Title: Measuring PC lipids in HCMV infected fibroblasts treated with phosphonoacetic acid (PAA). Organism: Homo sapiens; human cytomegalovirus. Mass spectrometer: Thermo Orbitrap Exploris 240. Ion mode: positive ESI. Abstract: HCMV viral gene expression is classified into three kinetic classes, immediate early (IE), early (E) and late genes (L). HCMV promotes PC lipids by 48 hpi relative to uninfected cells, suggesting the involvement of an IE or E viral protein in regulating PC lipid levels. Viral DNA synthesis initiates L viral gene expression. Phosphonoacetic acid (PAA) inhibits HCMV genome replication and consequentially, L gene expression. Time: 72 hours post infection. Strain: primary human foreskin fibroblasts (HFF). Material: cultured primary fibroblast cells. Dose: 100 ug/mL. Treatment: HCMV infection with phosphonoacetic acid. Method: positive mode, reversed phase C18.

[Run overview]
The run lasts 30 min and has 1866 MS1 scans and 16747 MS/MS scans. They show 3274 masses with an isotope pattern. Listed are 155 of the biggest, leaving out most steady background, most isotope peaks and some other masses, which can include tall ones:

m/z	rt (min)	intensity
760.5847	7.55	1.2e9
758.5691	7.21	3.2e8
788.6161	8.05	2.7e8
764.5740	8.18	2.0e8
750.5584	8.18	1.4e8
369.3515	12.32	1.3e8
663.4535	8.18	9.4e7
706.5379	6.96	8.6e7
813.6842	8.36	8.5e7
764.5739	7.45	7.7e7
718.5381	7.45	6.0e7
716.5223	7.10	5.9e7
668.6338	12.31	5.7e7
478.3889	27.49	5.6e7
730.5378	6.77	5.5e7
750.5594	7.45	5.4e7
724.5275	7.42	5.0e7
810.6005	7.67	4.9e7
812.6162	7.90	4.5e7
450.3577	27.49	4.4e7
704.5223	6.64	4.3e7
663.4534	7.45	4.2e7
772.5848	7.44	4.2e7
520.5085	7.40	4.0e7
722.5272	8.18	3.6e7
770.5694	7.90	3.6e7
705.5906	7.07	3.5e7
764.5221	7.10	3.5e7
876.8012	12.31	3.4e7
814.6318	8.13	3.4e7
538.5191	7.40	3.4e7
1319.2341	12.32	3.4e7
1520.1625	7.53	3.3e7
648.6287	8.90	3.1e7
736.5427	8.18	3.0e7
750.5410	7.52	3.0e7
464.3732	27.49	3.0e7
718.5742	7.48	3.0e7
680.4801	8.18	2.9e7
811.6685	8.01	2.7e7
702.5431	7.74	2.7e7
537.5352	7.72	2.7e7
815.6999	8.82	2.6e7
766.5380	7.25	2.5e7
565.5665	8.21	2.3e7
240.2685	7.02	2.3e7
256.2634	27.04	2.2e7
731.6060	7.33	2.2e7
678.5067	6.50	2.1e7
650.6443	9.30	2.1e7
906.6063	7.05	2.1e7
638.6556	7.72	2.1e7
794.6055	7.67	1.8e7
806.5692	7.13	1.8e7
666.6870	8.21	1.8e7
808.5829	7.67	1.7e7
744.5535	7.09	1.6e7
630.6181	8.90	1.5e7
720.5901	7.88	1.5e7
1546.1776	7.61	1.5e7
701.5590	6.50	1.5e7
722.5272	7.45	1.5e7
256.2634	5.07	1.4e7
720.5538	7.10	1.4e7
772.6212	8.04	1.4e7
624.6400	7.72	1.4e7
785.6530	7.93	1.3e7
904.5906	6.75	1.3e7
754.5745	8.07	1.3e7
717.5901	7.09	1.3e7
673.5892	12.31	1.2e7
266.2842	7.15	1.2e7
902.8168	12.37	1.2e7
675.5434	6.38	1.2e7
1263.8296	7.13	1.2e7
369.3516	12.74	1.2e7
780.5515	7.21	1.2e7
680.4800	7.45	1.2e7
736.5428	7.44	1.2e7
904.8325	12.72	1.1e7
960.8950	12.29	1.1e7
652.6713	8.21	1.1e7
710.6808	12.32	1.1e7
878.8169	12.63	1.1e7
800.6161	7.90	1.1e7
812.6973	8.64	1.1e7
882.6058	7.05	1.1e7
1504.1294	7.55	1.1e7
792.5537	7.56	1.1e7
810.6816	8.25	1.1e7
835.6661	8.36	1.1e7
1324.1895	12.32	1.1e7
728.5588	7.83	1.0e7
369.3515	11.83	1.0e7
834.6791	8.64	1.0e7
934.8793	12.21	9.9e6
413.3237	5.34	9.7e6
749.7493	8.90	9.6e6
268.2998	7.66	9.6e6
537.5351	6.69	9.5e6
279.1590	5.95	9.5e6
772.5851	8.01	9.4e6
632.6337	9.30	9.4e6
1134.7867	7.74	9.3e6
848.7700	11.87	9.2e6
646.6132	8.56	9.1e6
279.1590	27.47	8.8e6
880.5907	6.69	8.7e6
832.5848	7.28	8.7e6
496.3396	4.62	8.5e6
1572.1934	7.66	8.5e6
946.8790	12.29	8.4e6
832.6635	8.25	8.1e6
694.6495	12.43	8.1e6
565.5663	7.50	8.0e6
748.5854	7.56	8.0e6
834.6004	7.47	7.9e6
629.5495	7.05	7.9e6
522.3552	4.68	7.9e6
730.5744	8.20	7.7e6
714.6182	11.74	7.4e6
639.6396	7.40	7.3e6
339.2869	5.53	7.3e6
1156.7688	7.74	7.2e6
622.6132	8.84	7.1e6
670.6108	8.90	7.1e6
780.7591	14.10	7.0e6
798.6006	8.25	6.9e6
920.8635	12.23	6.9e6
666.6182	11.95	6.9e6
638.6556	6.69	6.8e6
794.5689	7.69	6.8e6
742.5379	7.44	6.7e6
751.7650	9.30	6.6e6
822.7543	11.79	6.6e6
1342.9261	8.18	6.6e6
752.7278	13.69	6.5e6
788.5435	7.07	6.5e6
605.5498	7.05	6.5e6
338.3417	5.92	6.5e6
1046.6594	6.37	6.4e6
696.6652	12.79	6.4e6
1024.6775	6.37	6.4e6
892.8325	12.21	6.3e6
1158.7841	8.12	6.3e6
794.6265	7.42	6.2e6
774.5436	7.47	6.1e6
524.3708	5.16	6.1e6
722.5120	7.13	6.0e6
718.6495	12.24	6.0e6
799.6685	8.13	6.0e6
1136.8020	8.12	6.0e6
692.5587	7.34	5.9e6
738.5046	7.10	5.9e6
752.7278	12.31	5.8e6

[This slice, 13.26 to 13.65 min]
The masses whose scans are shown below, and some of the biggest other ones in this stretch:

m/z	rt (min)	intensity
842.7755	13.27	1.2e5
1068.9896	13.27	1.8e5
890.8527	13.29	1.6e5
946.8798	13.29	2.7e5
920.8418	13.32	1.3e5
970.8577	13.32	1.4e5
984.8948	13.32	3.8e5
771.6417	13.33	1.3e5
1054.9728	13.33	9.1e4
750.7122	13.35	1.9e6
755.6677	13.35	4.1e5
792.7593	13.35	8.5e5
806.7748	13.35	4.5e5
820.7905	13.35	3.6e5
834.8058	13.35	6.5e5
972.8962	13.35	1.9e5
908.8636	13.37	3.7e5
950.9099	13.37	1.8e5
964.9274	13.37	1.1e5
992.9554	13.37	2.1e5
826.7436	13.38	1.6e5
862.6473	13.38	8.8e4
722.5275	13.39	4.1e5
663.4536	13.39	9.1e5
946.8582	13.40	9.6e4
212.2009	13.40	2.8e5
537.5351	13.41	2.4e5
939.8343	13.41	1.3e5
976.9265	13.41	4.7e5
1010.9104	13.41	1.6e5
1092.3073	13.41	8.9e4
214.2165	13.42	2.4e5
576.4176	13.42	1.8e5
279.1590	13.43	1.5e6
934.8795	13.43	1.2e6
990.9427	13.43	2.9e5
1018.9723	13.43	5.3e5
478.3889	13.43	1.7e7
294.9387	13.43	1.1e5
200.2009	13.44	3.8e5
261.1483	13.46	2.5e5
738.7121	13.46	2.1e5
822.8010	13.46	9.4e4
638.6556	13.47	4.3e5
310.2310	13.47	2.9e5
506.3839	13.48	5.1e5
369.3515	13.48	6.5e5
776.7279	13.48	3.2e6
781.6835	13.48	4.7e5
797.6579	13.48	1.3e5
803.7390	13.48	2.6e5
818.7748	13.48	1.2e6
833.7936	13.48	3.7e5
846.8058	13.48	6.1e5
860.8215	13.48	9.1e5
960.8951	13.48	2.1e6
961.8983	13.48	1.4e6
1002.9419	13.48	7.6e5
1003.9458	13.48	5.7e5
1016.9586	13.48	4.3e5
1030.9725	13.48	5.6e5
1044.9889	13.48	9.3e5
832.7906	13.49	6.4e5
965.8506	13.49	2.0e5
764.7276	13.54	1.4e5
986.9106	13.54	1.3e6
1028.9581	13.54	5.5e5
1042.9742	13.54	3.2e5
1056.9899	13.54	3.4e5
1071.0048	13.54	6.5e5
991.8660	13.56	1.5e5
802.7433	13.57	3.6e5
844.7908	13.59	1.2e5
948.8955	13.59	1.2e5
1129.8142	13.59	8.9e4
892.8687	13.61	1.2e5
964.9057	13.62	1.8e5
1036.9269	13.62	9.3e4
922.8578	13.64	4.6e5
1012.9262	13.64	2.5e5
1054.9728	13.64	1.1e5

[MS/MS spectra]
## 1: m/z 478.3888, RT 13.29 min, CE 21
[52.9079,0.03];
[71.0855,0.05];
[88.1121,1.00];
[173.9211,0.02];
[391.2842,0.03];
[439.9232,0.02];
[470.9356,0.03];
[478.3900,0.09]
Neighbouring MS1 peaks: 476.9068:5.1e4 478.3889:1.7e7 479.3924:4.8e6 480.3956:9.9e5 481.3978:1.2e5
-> Best ion formula, uncertain: C29H52NO4+. Confidence 0.78.
Peak formulas, by exact mass:
  71.0855 = C5H11+
  88.1121 = C5H14N+
  478.3900 = precursor

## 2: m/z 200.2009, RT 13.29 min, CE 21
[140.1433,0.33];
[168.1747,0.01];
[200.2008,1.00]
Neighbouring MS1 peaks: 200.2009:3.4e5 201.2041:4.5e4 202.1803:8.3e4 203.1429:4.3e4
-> Ion C12H26NO+, likely [M+H]+ of C12H25NO; structure open. Confidence 0.76.
Peak formulas, by exact mass:
  140.1433 = C9H18N+
  200.2008 = precursor

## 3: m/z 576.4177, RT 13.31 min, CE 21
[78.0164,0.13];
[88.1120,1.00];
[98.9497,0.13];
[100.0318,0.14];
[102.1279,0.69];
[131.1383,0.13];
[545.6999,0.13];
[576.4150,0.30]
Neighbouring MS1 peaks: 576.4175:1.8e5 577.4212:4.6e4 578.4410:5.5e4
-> No formula scored well. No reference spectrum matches.

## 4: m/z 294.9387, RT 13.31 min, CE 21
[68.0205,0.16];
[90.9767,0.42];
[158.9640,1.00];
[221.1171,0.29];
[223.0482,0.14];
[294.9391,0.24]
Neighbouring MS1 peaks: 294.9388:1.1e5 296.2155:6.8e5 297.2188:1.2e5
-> Likely salt cluster ion. This scan alone may not settle the call. Confidence 0.93.

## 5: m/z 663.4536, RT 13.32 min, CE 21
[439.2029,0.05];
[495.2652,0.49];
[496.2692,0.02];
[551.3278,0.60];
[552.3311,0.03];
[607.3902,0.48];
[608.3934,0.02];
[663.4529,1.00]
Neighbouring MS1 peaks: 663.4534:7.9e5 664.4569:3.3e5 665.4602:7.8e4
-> [M+H]+ of C42H63O4P; probably Tris(2,4-di-tert-butylphenyl)phosphate, CC(C)(C)c1ccc(OP(=O)(Oc2ccc(C(C)(C)C)cc2C(C)(C)C)Oc2ccc(C(C)(C)C)cc2C(C)(C)C)c(C(C)(C)C)c1 or a near isomer. Confidence 0.75. Likely class: Organic phosphoric acids and derivatives.
Peak formulas, by exact mass:
  439.2029 = C26H32O4P+
  495.2652 = C30H40O4P+
  551.3278 = C34H48O4P+
  607.3902 = C38H56O4P+
  663.4529 = precursor
Chance of each structure for C42H63O4P [M+H]+:
  Tris(2,4-di-tert-butylphenyl)phosphate, CC(C)(C)c1ccc(OP(=O)(Oc2ccc(C(C)(C)C)cc2C(C)(C)C)Oc2ccc(C(C)(C)C)cc2C(C)(C)C)c(C(C)(C)C)c1 40%
  tris(3,5-ditert-butylphenyl) phosphate, CC(C)(C)c1cc(OP(=O)(Oc2cc(C(C)(C)C)cc(C(C)(C)C)c2)Oc2cc(C(C)(C)C)cc(C(C)(C)C)c2)cc(C(C)(C)C)c1 4%
  other 56%

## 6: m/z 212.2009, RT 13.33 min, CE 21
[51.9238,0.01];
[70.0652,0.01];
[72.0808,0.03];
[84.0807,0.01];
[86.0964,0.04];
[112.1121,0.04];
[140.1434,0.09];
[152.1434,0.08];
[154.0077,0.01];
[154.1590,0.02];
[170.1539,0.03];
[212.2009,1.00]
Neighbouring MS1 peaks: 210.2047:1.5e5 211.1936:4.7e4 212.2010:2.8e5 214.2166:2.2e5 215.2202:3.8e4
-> The ion is C13H26NO+. Confidence 0.99.
Peak formulas, by exact mass:
  70.0652 = C4H8N+
  72.0808 = C4H10N+
  84.0807 = C5H10N+
  86.0964 = C5H12N+
  112.1121 = C7H14N+
  140.1434 = C9H18N+
  152.1434 = C10H18N+
  154.1590 = C10H20N+
  170.1539 = C10H20NO+
  212.2009 = precursor

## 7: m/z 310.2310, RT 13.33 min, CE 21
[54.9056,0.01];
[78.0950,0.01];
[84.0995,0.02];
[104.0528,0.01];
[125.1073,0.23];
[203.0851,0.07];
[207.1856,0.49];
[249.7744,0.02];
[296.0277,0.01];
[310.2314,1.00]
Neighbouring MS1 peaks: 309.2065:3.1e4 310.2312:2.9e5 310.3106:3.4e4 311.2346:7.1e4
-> The ion is C17H32N3S+. This scan alone may not settle the call. Confidence 0.92.
Peak formulas, by exact mass:
  125.1073 = C7H13N2+
  207.1856 = C13H23N2+
  310.2314 = precursor

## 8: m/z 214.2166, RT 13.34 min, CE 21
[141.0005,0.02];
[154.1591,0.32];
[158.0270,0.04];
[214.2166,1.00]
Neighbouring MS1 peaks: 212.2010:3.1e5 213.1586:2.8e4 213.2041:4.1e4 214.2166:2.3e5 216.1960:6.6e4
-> Ion C13H28NO+, likely [M+H]+ of C13H27NO; structure open. Confidence 0.94.
Peak formulas, by exact mass:
  154.1591 = C10H20N+
  214.2166 = precursor

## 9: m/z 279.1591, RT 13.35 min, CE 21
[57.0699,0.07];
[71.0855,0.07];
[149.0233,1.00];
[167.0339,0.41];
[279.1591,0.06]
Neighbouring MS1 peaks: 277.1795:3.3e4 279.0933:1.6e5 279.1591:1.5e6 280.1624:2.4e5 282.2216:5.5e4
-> [M+H]+ of C16H22O4; best candidate, uncertain: MEHP, CCCCC(CC)COC(=O)c1ccccc1C(=O)O. Confidence 0.67.
Peak formulas, by exact mass:
  57.0699 = C4H9+
  71.0855 = C5H11+
  149.0233 = C8H5O3+
  167.0339 = C8H7O4+
  279.1591 = precursor
Chance of each structure for C16H22O4 [M+H]+:
  MEHP, CCCCC(CC)COC(=O)c1ccccc1C(=O)O 67%
  Octyl hydrogen phthalate, CCCCCCCCOC(=O)c1ccccc1C(=O)O 4%
  other 29%

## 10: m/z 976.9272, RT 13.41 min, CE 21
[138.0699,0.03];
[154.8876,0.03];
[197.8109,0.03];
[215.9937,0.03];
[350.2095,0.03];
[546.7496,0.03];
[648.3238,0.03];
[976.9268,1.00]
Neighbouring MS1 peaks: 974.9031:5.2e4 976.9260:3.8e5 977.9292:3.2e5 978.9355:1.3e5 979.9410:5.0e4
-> Best ion formula, uncertain: C62H122NO6+. This scan alone may not settle the call.

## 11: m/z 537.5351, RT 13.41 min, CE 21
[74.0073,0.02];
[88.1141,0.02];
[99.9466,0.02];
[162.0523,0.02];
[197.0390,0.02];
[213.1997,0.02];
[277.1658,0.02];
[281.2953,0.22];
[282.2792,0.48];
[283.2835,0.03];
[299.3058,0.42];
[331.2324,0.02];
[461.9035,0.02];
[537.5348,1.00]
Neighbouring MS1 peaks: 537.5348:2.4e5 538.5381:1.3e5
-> Ion C34H69N2O2+, likely [M+H]+ of C34H68N2O2; structure open. Confidence 0.97. Likely class: Fatty Acyls.
Peak formulas, by exact mass:
  281.2953 = C18H37N2+
  282.2792 = C18H36NO+
  299.3058 = C18H39N2O+
  537.5348 = precursor
Chance of each structure for C34H68N2O2 [M+H]+:
  N-[2-(hexadecanoylamino)ethyl]hexadecanamide, CCCCCCCCCCCCCCCC(=O)NCCNC(=O)CCCCCCCCCCCCCCC 58%
  other 42%

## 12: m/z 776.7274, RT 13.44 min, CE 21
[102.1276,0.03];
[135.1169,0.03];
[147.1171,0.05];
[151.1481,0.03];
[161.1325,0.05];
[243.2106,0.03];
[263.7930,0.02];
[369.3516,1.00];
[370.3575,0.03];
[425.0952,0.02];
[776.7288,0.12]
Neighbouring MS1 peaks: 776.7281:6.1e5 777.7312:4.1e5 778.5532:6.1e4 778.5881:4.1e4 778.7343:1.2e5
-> Tentatively the lipid CE 26:3 (C53H90O2, [M+NH4]+). Confidence 0.71.
Peak formulas, by exact mass:
  147.1171 = C11H15+
  161.1325 = C12H17+
  369.3516 = C27H45+
  776.7288 = precursor

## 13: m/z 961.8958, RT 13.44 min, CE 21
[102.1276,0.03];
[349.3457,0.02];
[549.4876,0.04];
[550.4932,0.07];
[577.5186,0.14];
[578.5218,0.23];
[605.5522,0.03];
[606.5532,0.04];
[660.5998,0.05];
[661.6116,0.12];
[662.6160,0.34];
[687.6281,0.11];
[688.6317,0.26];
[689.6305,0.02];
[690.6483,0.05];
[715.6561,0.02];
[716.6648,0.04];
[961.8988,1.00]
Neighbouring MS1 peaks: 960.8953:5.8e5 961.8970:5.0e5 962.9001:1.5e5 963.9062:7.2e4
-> The ion is C61H118NO6+. The selected precursor is its M+1 isotope peak.

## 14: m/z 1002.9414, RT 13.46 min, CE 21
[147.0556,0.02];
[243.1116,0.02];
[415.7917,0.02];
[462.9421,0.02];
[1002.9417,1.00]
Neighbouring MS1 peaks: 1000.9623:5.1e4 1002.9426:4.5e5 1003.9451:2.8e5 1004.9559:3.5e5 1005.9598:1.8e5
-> Best ion formula, uncertain: C64H124NO6+. This scan alone may not settle the call.

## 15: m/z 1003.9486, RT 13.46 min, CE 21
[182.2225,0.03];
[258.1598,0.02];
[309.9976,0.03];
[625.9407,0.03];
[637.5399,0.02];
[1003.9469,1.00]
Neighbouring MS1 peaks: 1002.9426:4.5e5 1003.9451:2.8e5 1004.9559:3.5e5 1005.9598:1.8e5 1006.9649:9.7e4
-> Best ion formula, uncertain: C64H124NO6+. The selected precursor is its M+1 isotope peak.

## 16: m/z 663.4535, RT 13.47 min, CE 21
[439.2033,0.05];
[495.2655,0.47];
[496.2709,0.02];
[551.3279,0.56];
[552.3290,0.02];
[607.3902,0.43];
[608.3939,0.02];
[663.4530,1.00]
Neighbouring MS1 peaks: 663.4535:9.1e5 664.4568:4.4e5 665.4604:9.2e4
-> Likely Tris(2,4-di-tert-butylphenyl)phosphate, CC(C)(C)c1ccc(OP(=O)(Oc2ccc(C(C)(C)C)cc2C(C)(C)C)Oc2ccc(C(C)(C)C)cc2C(C)(C)C)c(C(C)(C)C)c1 (C42H63O4P, [M+H]+). Confidence 0.81.
Peak formulas, by exact mass:
  439.2033 = C26H32O4P+
  495.2655 = C30H40O4P+
  551.3279 = C34H48O4P+
  607.3902 = C38H56O4P+
  663.4530 = precursor
Chance of each structure for C42H63O4P [M+H]+:
  Tris(2,4-di-tert-butylphenyl)phosphate, CC(C)(C)c1ccc(OP(=O)(Oc2ccc(C(C)(C)C)cc2C(C)(C)C)Oc2ccc(C(C)(C)C)cc2C(C)(C)C)c(C(C)(C)C)c1 81%
  other 19%

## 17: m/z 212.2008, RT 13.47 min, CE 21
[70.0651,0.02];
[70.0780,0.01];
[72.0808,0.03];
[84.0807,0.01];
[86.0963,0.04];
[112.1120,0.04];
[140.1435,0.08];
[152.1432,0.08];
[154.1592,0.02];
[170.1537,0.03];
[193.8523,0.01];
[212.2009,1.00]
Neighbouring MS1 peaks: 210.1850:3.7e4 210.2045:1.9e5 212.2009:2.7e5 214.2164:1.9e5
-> The ion is C13H26NO+. Confidence 0.99.
Peak formulas, by exact mass:
  70.0651 = C4H8N+
  72.0808 = C4H10N+
  84.0807 = C5H10N+
  86.0963 = C5H12N+
  112.1120 = C7H14N+
  140.1435 = C9H18N+
  152.1432 = C10H18N+
  154.1592 = C10H20N+
  170.1537 = C10H20NO+
  212.2009 = precursor

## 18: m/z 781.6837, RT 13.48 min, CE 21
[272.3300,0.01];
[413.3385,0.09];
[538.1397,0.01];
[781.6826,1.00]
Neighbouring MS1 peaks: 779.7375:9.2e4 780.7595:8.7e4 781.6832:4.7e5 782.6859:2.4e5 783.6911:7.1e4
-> Comes out with scan 12, and together they fit one molecule, C53H90O2, as [M+NH4]+ there and [M+Na]+ here. Tentatively the lipid CE 26:3 (C53H90O2, [M+Na]+). Another ion of the same compound would help confirm this. Confidence 0.67.
Peak formulas, by exact mass:
  413.3385 = C26H46NaO2+
  781.6826 = precursor

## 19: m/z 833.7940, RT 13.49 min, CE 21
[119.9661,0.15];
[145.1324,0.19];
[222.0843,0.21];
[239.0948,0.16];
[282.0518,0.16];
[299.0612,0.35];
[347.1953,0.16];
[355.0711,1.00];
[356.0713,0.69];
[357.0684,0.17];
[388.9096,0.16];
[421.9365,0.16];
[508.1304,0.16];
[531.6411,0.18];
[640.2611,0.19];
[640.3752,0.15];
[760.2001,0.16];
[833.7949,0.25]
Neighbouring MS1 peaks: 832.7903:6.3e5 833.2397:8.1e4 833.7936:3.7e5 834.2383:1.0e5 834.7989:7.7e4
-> Likely siloxane background ion. This scan alone may not settle the call. Confidence 0.93.

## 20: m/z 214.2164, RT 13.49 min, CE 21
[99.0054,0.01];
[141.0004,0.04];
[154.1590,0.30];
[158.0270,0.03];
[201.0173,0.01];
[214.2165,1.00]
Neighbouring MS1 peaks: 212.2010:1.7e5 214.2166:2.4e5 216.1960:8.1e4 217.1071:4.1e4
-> Ion C13H28NO+, likely [M+H]+ of C13H27NO; structure open. Confidence 0.94.
Peak formulas, by exact mass:
  154.1590 = C10H20N+
  214.2165 = precursor

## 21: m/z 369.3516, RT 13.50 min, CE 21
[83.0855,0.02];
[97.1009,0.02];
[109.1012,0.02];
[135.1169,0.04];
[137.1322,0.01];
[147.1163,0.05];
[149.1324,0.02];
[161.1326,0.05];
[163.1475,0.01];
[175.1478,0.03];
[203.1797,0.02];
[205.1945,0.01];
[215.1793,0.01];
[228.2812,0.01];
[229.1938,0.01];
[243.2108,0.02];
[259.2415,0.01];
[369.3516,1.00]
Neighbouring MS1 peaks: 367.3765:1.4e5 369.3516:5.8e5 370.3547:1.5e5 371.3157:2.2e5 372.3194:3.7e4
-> The ion is C27H45+. Confidence 1.00.
Peak formulas, by exact mass:
  83.0855 = C6H11+
  97.1009 = C7H13+
  109.1012 = C8H13+
  135.1169 = C10H15+
  137.1322 = C10H17+
  147.1163 = C11H15+
  149.1324 = C11H17+
  161.1326 = C12H17+
  163.1475 = C12H19+
  175.1478 = C13H19+
  203.1797 = C15H23+
  205.1945 = C15H25+
  215.1793 = C16H23+
  243.2108 = C18H27+
  259.2415 = C19H31+
  369.3516 = precursor

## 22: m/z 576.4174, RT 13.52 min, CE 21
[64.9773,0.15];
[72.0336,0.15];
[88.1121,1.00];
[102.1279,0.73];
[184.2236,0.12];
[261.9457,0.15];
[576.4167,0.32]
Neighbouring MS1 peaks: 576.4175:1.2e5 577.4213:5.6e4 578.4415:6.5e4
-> Formula candidates: C34H59NO4P+, score 0.16. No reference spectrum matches.

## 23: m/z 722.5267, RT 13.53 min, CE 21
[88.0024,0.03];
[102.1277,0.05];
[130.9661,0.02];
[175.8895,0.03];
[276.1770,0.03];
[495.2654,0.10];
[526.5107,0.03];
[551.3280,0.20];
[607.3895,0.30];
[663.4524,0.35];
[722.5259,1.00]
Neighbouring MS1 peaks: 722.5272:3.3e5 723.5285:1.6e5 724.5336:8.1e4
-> Mass differences fit C3H9N to 663.4524. No formula scored well. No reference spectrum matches.

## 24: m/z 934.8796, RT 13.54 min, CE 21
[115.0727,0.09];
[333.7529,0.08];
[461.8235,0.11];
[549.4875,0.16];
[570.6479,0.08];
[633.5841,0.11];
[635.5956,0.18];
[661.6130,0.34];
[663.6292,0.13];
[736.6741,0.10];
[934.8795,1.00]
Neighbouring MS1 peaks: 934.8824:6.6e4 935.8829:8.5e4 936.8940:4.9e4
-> Level 3: TG 56:1 | C59H112O6 | [M+NH4]+.
Peak formulas, by exact mass:
  549.4875 = C35H65O4+
  635.5956 = C41H79O4+
  661.6130 = C43H81O4+
  663.6292 = C43H83O4+
  934.8795 = precursor

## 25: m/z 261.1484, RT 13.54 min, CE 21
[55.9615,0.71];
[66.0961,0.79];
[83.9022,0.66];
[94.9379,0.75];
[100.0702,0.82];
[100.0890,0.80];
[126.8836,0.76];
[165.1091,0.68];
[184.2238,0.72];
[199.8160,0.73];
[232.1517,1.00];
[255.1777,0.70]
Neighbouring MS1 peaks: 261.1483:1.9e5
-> Best ion formula, uncertain: C16H21O3+. This scan alone may not settle the call. Some main peaks are unassigned, so the spectrum may be mixed.

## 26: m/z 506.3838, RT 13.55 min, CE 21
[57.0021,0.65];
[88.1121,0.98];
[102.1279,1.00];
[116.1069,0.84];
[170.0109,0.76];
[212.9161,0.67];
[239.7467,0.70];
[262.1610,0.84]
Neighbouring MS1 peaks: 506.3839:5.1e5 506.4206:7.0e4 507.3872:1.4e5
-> Best ion formula, uncertain: C30H52NO5+.

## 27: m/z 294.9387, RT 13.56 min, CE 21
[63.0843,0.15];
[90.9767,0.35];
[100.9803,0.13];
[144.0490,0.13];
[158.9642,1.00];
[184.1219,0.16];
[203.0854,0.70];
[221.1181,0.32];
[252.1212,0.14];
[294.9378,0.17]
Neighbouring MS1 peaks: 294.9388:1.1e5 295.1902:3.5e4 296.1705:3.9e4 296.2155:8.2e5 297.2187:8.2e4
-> Likely salt cluster ion. Confidence 0.96.

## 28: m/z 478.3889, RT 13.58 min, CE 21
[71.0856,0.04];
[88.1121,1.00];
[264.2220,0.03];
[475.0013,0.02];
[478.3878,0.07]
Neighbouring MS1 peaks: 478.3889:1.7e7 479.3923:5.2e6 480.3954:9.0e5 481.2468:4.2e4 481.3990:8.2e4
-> Best ion formula, uncertain: C29H52NO4+. Confidence 0.89. Likely class: Steroids and steroid derivatives.
Peak formulas, by exact mass:
  88.1121 = C5H14N+
  478.3878 = precursor

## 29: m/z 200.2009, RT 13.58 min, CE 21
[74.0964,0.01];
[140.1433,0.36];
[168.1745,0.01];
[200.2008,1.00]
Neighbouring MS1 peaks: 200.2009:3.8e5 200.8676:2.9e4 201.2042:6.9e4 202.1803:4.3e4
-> Ion C12H26NO+, likely [M+H]+ of C12H25NO; structure open. Confidence 0.76.
Peak formulas, by exact mass:
  140.1433 = C9H18N+
  200.2008 = precursor

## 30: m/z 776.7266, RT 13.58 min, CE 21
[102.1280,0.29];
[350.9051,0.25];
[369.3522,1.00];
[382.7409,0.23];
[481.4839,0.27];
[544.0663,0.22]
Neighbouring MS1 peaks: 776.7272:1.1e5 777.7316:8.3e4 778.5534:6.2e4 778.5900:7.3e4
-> Best ion formula, uncertain: C53H94NO2+. Confidence 0.86. Likely class: Steroids and steroid derivatives. This scan alone may not settle the call.
Peak formulas, by exact mass:
  369.3522 = C27H45+

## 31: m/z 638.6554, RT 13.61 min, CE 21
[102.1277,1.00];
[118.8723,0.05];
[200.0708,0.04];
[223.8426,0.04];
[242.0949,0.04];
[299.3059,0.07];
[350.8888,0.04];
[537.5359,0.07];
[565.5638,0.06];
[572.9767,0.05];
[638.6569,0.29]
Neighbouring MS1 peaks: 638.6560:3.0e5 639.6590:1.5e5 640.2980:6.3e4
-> Formula candidates: C40H84N3O2+, score 0.37. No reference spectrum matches.

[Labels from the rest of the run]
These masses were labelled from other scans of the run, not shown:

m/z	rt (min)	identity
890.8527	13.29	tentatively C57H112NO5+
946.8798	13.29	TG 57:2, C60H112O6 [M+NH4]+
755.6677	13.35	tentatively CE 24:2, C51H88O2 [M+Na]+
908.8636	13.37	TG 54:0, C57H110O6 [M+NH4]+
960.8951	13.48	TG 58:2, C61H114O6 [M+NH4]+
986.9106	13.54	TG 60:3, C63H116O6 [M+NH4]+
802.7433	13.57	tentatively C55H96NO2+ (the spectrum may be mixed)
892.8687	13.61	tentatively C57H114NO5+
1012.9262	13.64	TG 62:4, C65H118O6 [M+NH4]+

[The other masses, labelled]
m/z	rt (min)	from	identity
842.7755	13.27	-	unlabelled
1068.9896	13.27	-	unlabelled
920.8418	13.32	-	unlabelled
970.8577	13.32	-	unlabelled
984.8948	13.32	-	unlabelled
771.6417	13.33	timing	probably [M+K]+ of the molecule that gives 755.6677 (tentatively CE 24:2)
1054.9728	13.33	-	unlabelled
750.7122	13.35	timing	probably [M+NH4]+ of the molecule that gives 755.6677 (tentatively CE 24:2)
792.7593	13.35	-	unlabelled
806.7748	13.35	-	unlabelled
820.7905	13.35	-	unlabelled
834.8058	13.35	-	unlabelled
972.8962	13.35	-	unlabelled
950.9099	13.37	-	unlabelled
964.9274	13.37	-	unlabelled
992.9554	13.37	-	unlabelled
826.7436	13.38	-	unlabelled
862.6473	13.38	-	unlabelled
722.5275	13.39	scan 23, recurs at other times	unlabelled (perhaps background, or a peak's tail)
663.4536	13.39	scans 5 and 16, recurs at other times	likely Tris(2,4-di-tert-butylphenyl)phosphate or an isomer, C42H63O4P [M+H]+, usually a lab contaminant (perhaps background, or a peak's tail)
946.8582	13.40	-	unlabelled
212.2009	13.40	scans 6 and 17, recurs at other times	C13H26NO+ (perhaps background, or a peak's tail)
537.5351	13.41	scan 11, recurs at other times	probably C34H68N2O2 [M+H]+ (perhaps background, or a peak's tail)
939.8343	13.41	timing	probably [M+Na]+ of the molecule that gives 934.8795 (TG 56:1)
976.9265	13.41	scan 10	tentatively C62H122NO6+
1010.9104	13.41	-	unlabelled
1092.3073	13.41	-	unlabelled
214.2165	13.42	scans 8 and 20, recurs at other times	probably C13H27NO [M+H]+ (perhaps background, or a peak's tail)
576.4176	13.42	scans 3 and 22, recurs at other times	unlabelled (perhaps background, or a peak's tail)
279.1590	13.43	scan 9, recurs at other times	tentatively MEHP, C16H22O4 [M+H]+, usually a lab contaminant (perhaps background, or a peak's tail)
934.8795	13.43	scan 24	TG 56:1, C59H112O6 [M+NH4]+
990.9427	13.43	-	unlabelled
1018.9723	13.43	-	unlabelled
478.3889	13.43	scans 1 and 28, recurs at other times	tentatively C29H52NO4+ (perhaps background, or a peak's tail)
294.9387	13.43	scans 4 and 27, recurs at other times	probably a salt cluster ion (perhaps background, or a peak's tail)
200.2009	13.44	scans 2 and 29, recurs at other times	probably C12H25NO [M+H]+ (perhaps background, or a peak's tail)
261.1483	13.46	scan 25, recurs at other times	tentatively C16H21O3+ (the spectrum may be mixed) (perhaps background, or a peak's tail)
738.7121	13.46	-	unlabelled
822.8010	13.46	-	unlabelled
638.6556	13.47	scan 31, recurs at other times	unlabelled (perhaps background, or a peak's tail)
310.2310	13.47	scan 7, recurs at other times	probably C17H32N3S+ (perhaps background, or a peak's tail)
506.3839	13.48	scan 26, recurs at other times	tentatively C30H52NO5+ (perhaps background, or a peak's tail)
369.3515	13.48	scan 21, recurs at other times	C27H45+ (perhaps background, or a peak's tail)
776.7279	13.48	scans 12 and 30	tentatively CE 26:3, C53H90O2 [M+NH4]+
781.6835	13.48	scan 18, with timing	probably [M+Na]+ of the molecule that gives 776.7279 (tentatively CE 26:3)
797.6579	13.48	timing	probably [M+K]+ of the molecule that gives 776.7279 (tentatively CE 26:3)
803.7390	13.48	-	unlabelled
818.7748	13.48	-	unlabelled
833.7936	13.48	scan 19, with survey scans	probably an isotope peak of 832.7906
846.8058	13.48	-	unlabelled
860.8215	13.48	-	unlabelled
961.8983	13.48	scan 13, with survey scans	probably an isotope peak of 960.8951
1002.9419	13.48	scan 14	tentatively C64H124NO6+
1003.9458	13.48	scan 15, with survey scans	probably an isotope peak of 1002.9419
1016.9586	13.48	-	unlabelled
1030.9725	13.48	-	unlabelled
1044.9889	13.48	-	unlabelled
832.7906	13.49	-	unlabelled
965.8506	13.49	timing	probably [M+Na]+ of the molecule that gives 960.8951 (TG 58:2)
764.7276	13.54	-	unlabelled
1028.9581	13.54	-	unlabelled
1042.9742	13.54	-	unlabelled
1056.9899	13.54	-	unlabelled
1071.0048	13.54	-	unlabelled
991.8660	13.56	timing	probably [M+Na]+ of the molecule that gives 986.9106 (TG 60:3)
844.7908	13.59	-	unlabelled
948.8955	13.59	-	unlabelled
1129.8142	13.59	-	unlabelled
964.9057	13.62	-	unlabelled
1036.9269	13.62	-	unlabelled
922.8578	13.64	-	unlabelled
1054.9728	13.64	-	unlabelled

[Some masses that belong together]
- At 13.35 min, 3 masses probably come from one molecule, tentatively CE 24:2 (C51H88O2): 755.6677 [M+Na]+, 750.7122 [M+NH4]+ and 771.6417 [M+K]+.
- At 13.43 min, 2 masses probably come from one molecule, TG 56:1 (C59H112O6): 934.8795 [M+NH4]+ and 939.8343 [M+Na]+.
- At 13.48 min, 2 masses probably come from one molecule, TG 58:2 (C61H114O6): 960.8951 [M+NH4]+ and 965.8506 [M+Na]+.
- At 13.48 min, 3 masses probably come from one molecule, tentatively CE 26:3 (C53H90O2): 776.7279 [M+NH4]+, 781.6835 [M+Na]+ and 797.6579 [M+K]+.
- At 13.54 min, 2 masses probably come from one molecule, TG 60:3 (C63H116O6): 986.9106 [M+NH4]+ and 991.8660 [M+Na]+.